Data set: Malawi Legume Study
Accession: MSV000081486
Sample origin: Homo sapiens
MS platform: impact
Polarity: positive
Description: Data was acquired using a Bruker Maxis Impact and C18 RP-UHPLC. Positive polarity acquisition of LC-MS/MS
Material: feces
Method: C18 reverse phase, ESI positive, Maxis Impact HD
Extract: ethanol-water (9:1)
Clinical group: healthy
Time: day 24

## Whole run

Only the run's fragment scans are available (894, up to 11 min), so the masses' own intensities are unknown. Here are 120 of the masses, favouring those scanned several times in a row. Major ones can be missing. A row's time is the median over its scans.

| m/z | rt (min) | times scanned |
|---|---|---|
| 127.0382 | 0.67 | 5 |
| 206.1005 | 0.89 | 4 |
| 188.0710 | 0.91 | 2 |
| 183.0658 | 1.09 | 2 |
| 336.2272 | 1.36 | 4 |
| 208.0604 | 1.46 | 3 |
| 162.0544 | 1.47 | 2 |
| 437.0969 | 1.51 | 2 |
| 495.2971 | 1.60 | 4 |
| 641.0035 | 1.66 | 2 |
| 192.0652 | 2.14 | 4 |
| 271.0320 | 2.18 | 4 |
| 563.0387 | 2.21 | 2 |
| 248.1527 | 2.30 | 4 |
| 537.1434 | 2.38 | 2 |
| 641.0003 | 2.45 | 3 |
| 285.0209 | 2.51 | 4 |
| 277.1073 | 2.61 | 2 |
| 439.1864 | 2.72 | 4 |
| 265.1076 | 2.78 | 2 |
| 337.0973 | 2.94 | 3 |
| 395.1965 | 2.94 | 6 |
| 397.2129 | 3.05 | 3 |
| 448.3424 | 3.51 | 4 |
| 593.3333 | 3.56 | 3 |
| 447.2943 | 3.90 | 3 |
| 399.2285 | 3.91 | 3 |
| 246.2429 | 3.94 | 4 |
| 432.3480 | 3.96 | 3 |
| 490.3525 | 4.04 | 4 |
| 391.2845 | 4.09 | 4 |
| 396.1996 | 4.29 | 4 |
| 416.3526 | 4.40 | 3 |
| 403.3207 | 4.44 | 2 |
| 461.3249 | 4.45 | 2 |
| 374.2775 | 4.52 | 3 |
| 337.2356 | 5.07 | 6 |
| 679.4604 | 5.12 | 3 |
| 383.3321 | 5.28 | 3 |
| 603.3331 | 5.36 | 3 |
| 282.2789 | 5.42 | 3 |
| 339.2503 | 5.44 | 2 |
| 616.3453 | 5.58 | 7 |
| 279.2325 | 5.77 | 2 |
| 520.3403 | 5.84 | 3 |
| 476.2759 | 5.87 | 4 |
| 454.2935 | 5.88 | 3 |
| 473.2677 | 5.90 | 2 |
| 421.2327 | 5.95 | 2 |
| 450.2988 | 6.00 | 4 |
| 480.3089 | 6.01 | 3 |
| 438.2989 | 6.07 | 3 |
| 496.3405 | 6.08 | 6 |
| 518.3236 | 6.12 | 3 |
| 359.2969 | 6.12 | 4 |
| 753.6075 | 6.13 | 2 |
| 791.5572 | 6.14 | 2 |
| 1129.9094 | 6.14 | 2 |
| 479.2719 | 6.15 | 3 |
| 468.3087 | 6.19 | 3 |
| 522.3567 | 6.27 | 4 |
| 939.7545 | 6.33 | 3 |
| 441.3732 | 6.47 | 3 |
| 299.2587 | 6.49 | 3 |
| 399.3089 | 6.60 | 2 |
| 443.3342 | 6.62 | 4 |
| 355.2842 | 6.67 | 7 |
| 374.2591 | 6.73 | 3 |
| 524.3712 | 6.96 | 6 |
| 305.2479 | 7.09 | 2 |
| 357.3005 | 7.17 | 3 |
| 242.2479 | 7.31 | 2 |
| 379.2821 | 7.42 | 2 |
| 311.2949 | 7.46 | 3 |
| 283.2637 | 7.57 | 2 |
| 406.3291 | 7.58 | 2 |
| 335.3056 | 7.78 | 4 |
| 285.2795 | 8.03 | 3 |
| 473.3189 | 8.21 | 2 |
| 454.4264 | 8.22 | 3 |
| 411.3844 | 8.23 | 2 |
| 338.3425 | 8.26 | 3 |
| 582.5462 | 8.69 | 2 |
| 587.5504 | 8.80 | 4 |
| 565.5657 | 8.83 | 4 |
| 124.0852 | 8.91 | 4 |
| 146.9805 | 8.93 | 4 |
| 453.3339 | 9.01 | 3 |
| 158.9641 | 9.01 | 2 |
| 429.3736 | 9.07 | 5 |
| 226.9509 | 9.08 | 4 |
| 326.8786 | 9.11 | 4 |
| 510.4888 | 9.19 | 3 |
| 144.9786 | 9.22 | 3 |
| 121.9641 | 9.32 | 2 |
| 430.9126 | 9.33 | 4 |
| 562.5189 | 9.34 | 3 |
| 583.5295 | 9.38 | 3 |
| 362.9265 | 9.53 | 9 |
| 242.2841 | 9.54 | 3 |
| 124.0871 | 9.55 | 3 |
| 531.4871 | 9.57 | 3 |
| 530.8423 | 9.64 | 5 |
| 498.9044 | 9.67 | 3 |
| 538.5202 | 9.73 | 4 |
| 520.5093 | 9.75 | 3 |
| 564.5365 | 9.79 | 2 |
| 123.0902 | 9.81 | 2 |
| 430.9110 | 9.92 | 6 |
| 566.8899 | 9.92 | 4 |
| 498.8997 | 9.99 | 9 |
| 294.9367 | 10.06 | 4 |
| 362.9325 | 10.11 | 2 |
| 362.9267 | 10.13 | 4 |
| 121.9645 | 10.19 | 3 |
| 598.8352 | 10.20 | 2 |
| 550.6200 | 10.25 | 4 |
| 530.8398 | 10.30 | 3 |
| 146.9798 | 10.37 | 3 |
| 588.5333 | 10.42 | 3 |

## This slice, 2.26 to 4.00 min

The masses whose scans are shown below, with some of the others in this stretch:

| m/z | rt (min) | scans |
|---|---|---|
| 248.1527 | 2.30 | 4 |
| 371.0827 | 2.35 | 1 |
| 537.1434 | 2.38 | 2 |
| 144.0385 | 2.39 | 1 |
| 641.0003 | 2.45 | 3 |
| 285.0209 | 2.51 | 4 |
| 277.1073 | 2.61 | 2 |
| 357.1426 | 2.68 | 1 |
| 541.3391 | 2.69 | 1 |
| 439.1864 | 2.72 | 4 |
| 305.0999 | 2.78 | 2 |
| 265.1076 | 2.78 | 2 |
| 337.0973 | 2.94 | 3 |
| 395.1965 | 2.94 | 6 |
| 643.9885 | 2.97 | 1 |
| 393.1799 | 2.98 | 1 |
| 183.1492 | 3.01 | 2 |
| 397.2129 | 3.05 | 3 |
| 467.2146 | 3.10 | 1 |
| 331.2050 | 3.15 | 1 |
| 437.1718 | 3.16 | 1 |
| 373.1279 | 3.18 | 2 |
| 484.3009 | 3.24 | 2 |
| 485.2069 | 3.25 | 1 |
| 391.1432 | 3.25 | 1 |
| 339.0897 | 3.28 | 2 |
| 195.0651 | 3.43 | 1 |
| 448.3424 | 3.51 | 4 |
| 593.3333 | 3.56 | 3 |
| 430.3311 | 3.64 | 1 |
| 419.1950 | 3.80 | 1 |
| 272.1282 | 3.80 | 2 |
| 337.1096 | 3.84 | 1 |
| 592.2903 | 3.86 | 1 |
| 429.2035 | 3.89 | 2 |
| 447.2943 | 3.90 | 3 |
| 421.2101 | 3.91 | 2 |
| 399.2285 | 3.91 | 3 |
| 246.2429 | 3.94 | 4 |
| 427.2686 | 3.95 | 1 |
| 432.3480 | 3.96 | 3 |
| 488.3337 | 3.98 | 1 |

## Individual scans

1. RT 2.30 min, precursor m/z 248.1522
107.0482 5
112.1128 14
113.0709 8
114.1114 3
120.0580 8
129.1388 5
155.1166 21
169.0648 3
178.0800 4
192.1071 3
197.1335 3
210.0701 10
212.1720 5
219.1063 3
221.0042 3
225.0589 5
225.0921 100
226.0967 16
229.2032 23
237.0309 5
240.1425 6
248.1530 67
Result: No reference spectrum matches. No formula scored well. Low-mass fragments fit 113.0709 C5H9N2O+, 112.1128 C7H14N+.

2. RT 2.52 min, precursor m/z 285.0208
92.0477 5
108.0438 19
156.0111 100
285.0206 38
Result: [M+H]+ of C10H9ClN4O2S, probably Sulfachloropyridazine, Nc1ccc(S(=O)(=O)Nc2ccc(Cl)nn2)cc1. Confidence 0.89.
Possible structures for C10H9ClN4O2S [M+H]+ (probability):
  Sulfachloropyridazine, Nc1ccc(S(=O)(=O)Nc2ccc(Cl)nn2)cc1, p=0.89
  Sulfaclozine, Nc1ccc(S(=O)(=O)Nc2cncc(Cl)n2)cc1, p=0.04
  something else, p=0.07
Peak formulas, by exact mass:
  m/z 108.0438 C6H6NO+
  m/z 156.0111 C6H6NO2S+ from *S(=O)(=O)c1ccc(N)cc1
  m/z 285.0206 C10H10ClN4O2S+ (precursor)

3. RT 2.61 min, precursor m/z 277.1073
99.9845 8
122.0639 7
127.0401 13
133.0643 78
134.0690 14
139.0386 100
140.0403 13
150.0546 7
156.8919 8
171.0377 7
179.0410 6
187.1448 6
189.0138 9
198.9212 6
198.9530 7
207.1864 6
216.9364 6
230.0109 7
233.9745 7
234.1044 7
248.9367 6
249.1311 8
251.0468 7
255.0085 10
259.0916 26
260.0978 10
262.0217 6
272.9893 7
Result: Likely formula C15H16O5 ([M+H]+, ion C15H17O5+). Confidence 0.83.
Possible structures for C15H16O5 [M+H]+ (probability):
  Oc1cc(O)c2c(c1)OC(C1=CCC(O)C=C1)C(O)C2, p=0.14
  OC1=CCC(C2Oc3cc(O)cc(O)c3CC2O)C=C1, p=0.07
  something else, p=0.79
Peak formulas, by exact mass:
  m/z 127.0401 C6H7O3+
  m/z 133.0643 C9H9O+
  m/z 139.0386 C7H7O3+

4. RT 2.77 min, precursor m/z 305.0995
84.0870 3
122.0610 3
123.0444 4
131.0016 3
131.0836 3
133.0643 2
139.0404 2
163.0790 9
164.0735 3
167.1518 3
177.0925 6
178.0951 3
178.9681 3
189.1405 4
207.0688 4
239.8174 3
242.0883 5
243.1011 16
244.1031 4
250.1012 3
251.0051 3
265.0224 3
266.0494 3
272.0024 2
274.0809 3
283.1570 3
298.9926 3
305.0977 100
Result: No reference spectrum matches. No formula scored well. Low-mass fragments fit 122.0610 C7H8NO+.

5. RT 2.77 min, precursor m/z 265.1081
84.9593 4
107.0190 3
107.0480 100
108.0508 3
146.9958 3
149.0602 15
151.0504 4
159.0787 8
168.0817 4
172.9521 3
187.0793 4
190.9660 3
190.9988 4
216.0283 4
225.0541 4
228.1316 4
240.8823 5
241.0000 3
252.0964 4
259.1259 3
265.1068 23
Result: Likely formula C14H16O5 ([M+H]+, ion C14H17O5+). Confidence 0.82.
Peak formulas, by exact mass:
  m/z 107.0480 C7H7O+
  m/z 149.0602 C9H9O2+
  m/z 265.1068 C14H17O5+ (precursor)

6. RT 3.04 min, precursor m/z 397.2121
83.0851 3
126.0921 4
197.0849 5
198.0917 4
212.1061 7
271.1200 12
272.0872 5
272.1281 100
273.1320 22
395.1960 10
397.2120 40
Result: Best ion formula, uncertain: C23H29N2O4+. Confidence 0.53.
Peak formulas, by exact mass:
  m/z 198.0917 C13H12NO+
  m/z 212.1061 C14H14NO+
  m/z 272.1281 C16H18NO3+
  m/z 397.2120 C23H29N2O4+ (precursor)

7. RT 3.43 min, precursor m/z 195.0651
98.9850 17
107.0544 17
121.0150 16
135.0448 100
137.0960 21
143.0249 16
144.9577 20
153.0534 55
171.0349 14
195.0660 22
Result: Likely formula C10H10O4 ([M+H]+, ion C10H11O4+). Confidence 0.85.
Peak formulas, by exact mass:
  m/z 135.0448 C8H7O2+ (C2H4O2 lost)
  m/z 153.0534 C8H9O3+ (C2H2O lost)
  m/z 195.0660 C10H11O4+ (precursor)

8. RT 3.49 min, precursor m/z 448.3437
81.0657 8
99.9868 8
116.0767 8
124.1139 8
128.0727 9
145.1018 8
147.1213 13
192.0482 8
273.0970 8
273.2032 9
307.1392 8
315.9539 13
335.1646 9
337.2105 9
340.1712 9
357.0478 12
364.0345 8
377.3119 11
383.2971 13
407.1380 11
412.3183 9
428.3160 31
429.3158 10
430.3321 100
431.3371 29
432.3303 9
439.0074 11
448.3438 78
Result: Ion formula C27H46NO4+; adduct and structure open.

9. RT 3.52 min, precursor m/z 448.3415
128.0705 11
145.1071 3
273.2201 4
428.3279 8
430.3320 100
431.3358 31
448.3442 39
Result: Ion formula C27H46NO4+; adduct and structure open. This scan alone may not settle the call. Confidence 0.98.
Peak formulas, by exact mass:
  m/z 128.0705 C6H10NO2+
  m/z 273.2201 C19H29O+
  m/z 430.3320 C27H44NO3+ (H2O lost)
  m/z 448.3442 C27H46NO4+ (precursor)

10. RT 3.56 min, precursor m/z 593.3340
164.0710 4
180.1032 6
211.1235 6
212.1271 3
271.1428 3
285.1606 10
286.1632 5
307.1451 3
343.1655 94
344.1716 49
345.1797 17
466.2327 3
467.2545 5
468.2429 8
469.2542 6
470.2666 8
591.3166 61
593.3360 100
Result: Likely formula C33H44N4O6 ([M+H]+, ion C33H45N4O6+). Confidence 0.84.
Possible structures for C33H44N4O6 [M+H]+ (probability):
  CCC1=C(C)C(=O)NC1CC1=NC(=Cc2[nH]c(CC3NC(=O)C(CC)C3C)c(C)c2CCC(=O)O)C(CCC(=O)O)=C1C (in silico), p=0.12
  CCC=C(C)C(Cc1[nH]c(C=C2N=C(CC3NC(=O)C(C)=C3CC)C(C)=C2CCC(=O)O)c(CCC(=O)O)c1C)NC=O, p=0.04
  something else, p=0.84
Peak formulas, by exact mass:
  m/z 180.1032 C10H14NO2+
  m/z 211.1235 C14H15N2+
  m/z 285.1606 C17H21N2O2+
  m/z 343.1655 C19H23N2O4+
  m/z 593.3360 C33H45N4O6+ (precursor)

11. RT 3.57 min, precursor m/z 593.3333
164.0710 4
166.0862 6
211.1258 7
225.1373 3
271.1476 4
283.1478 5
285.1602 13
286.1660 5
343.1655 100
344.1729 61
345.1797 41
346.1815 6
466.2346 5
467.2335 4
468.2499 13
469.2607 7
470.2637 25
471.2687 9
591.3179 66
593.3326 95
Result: Likely formula C33H44N4O6 ([M+H]+, ion C33H45N4O6+). Confidence 0.85.
Possible structures for C33H44N4O6 [M+H]+ (probability):
  CCC1=C(C)C(=O)NC1CC1=NC(=Cc2[nH]c(CC3NC(=O)C(CC)C3C)c(C)c2CCC(=O)O)C(CCC(=O)O)=C1C (in silico), p=0.12
  CCC=C(C)C(Cc1[nH]c(C=C2N=C(CC3NC(=O)C(C)=C3CC)C(C)=C2CCC(=O)O)c(CCC(=O)O)c1C)NC=O, p=0.04
  something else, p=0.84
Peak formulas, by exact mass:
  m/z 166.0862 C9H12NO2+
  m/z 271.1476 C21H19+
  m/z 283.1478 C22H19+
  m/z 285.1602 C17H21N2O2+
  m/z 343.1655 C19H23N2O4+
  m/z 467.2335 C30H31N2O3+
  m/z 469.2607 C28H37O6+
  m/z 470.2637 C26H36N3O5+
  m/z 593.3326 C33H45N4O6+ (precursor)

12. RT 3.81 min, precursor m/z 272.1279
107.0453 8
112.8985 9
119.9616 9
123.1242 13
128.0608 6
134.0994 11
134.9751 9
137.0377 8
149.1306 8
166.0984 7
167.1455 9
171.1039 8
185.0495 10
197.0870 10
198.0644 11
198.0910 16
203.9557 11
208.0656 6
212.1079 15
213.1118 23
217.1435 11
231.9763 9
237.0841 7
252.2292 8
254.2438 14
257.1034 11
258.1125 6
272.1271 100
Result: Best ion formula, uncertain: C16H18NO3+.

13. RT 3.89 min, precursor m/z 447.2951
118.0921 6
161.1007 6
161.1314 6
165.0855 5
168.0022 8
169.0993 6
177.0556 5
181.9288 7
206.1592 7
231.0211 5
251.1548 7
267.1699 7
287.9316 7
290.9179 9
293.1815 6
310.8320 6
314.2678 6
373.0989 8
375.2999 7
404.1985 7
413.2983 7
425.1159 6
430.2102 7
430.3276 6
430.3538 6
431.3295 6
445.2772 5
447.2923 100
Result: Best ion formula, uncertain: C21H44NaO8+. This ion alone may not settle the call.

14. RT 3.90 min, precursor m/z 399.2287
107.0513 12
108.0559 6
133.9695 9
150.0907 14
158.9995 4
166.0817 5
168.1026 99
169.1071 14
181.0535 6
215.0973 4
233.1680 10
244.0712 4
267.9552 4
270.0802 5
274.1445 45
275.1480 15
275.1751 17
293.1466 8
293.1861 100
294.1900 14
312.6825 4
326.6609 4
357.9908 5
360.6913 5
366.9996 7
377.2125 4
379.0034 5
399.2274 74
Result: Likely formula C23H30N2O4 ([M+H]+, ion C23H31N2O4+). Confidence 0.80.
Peak formulas, by exact mass:
  m/z 150.0907 C9H12NO+
  m/z 168.1026 C9H14NO2+
  m/z 274.1445 C16H20NO3+
  m/z 275.1751 C16H23N2O2+
  m/z 293.1861 C16H25N2O3+
  m/z 399.2274 C23H31N2O4+ (precursor)

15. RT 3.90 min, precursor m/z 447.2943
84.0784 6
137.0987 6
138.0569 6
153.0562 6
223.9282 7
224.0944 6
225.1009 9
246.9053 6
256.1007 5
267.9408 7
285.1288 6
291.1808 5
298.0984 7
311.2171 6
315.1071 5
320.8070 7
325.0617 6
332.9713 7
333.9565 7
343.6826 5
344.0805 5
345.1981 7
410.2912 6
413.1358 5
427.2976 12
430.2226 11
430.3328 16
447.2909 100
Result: Best ion formula, uncertain: C21H44NaO8+. This ion alone may not settle the call.

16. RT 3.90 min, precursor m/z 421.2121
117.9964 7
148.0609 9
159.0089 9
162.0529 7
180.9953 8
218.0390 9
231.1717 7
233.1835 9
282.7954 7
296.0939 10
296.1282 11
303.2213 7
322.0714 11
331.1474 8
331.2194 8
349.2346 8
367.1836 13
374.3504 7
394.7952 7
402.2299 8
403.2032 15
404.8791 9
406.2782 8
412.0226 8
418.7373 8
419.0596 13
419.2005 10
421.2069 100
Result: Elutes with scan 14, and the two masses fit one molecule, C23H30N2O4, as [M+H]+ there and [M+Na]+ here. The ion is then C23H30N2NaO4+.

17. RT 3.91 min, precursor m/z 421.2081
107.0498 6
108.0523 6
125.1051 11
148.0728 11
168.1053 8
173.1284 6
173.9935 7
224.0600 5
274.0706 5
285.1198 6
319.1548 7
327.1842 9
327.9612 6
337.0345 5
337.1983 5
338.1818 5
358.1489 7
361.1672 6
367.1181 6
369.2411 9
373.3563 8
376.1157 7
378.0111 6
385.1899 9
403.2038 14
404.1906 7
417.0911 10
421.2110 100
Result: Appears at about the same time as scan 14, and the two masses fit one molecule, C23H30N2O4, as [M+H]+ there and [M+Na]+ here. So this ion is probably C23H30N2NaO4+.

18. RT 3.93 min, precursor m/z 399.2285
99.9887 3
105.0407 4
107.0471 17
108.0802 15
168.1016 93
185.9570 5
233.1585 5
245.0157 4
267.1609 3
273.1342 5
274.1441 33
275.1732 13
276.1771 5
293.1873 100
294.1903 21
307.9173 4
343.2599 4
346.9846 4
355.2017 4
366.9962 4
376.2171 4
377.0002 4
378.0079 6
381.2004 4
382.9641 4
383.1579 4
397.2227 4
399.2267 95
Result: Best ion formula, uncertain: C23H31N2O4+. This scan alone may not settle the call. Confidence 0.71.
Peak formulas, by exact mass:
  m/z 108.0802 C7H10N+
  m/z 168.1016 C9H14NO2+
  m/z 274.1441 C16H20NO3+
  m/z 293.1873 C16H25N2O3+
  m/z 355.2017 C21H27N2O3+ (C2H4O lost)

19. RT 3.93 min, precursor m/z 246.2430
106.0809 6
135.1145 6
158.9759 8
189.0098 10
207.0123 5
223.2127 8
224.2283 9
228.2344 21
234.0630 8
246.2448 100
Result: Best ion formula, uncertain: C14H32NO2+.

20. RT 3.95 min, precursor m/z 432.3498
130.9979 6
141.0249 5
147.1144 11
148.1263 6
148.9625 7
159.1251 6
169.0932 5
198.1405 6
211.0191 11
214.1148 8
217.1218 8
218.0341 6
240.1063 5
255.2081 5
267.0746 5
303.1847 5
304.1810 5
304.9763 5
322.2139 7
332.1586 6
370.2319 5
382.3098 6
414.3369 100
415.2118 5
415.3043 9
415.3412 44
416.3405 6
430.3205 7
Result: Best ion formula, uncertain: C27H46NO3+. Confidence 0.57.
Peak formulas, by exact mass:
  m/z 217.1218 C14H17O2+
  m/z 382.3098 C26H40NO+
  m/z 414.3369 C27H44NO2+ (H2O lost)

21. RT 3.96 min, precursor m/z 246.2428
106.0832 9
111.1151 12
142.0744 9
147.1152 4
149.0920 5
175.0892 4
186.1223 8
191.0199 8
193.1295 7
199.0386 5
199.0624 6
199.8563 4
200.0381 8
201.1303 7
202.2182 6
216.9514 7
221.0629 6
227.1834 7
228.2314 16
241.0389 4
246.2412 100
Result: Likely formula C14H31NO2 ([M+H]+, ion C14H32NO2+).

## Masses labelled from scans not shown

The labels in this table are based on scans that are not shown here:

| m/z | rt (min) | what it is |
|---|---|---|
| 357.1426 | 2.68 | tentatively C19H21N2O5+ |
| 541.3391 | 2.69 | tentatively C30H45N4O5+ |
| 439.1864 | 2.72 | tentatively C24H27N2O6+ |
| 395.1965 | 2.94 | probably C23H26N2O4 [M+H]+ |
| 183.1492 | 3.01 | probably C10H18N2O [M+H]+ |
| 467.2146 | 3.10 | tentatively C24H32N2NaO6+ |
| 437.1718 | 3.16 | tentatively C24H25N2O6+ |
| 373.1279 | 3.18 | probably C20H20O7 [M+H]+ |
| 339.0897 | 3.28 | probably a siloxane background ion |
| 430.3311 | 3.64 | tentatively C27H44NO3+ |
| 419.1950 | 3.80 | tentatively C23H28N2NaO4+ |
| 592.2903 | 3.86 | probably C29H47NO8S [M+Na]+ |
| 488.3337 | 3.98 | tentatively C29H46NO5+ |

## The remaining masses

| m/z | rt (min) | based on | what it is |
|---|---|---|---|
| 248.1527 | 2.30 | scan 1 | not assigned |
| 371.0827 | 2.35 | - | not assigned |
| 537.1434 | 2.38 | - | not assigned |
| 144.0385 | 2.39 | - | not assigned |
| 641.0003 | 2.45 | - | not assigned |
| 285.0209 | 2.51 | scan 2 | likely Sulfachloropyridazine, C10H9ClN4O2S [M+H]+, often an added standard |
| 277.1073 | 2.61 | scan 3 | probably C15H16O5 [M+H]+ |
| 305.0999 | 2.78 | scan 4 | not assigned |
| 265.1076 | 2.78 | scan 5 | probably C14H16O5 [M+H]+ |
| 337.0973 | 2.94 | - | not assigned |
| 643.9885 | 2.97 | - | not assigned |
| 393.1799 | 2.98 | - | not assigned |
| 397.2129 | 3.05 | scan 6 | tentatively C23H29N2O4+ |
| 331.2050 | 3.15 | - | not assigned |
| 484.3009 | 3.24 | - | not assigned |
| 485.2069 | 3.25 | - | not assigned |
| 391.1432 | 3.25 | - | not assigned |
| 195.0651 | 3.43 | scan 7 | probably C10H10O4 [M+H]+ |
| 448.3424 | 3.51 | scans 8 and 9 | probably C27H46NO4+ |
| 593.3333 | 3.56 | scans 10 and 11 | probably C33H44N4O6 [M+H]+ |
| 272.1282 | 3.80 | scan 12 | tentatively C16H18NO3+ |
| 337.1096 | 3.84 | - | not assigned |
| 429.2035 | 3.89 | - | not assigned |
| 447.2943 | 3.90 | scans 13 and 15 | tentatively C21H44NaO8+ |
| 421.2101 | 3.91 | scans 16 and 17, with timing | probably [M+Na]+ of the molecule that gives 399.2285 (C23H30N2O4) |
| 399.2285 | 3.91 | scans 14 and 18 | probably C23H30N2O4 [M+H]+ |
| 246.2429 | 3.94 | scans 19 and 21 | probably C14H31NO2 [M+H]+ |
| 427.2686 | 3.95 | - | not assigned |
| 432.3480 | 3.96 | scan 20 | tentatively C27H46NO3+ |

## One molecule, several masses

- At 3.91 min, 2 masses probably come from one molecule, C23H30N2O4: 399.2285 [M+H]+ and 421.2101 [M+Na]+.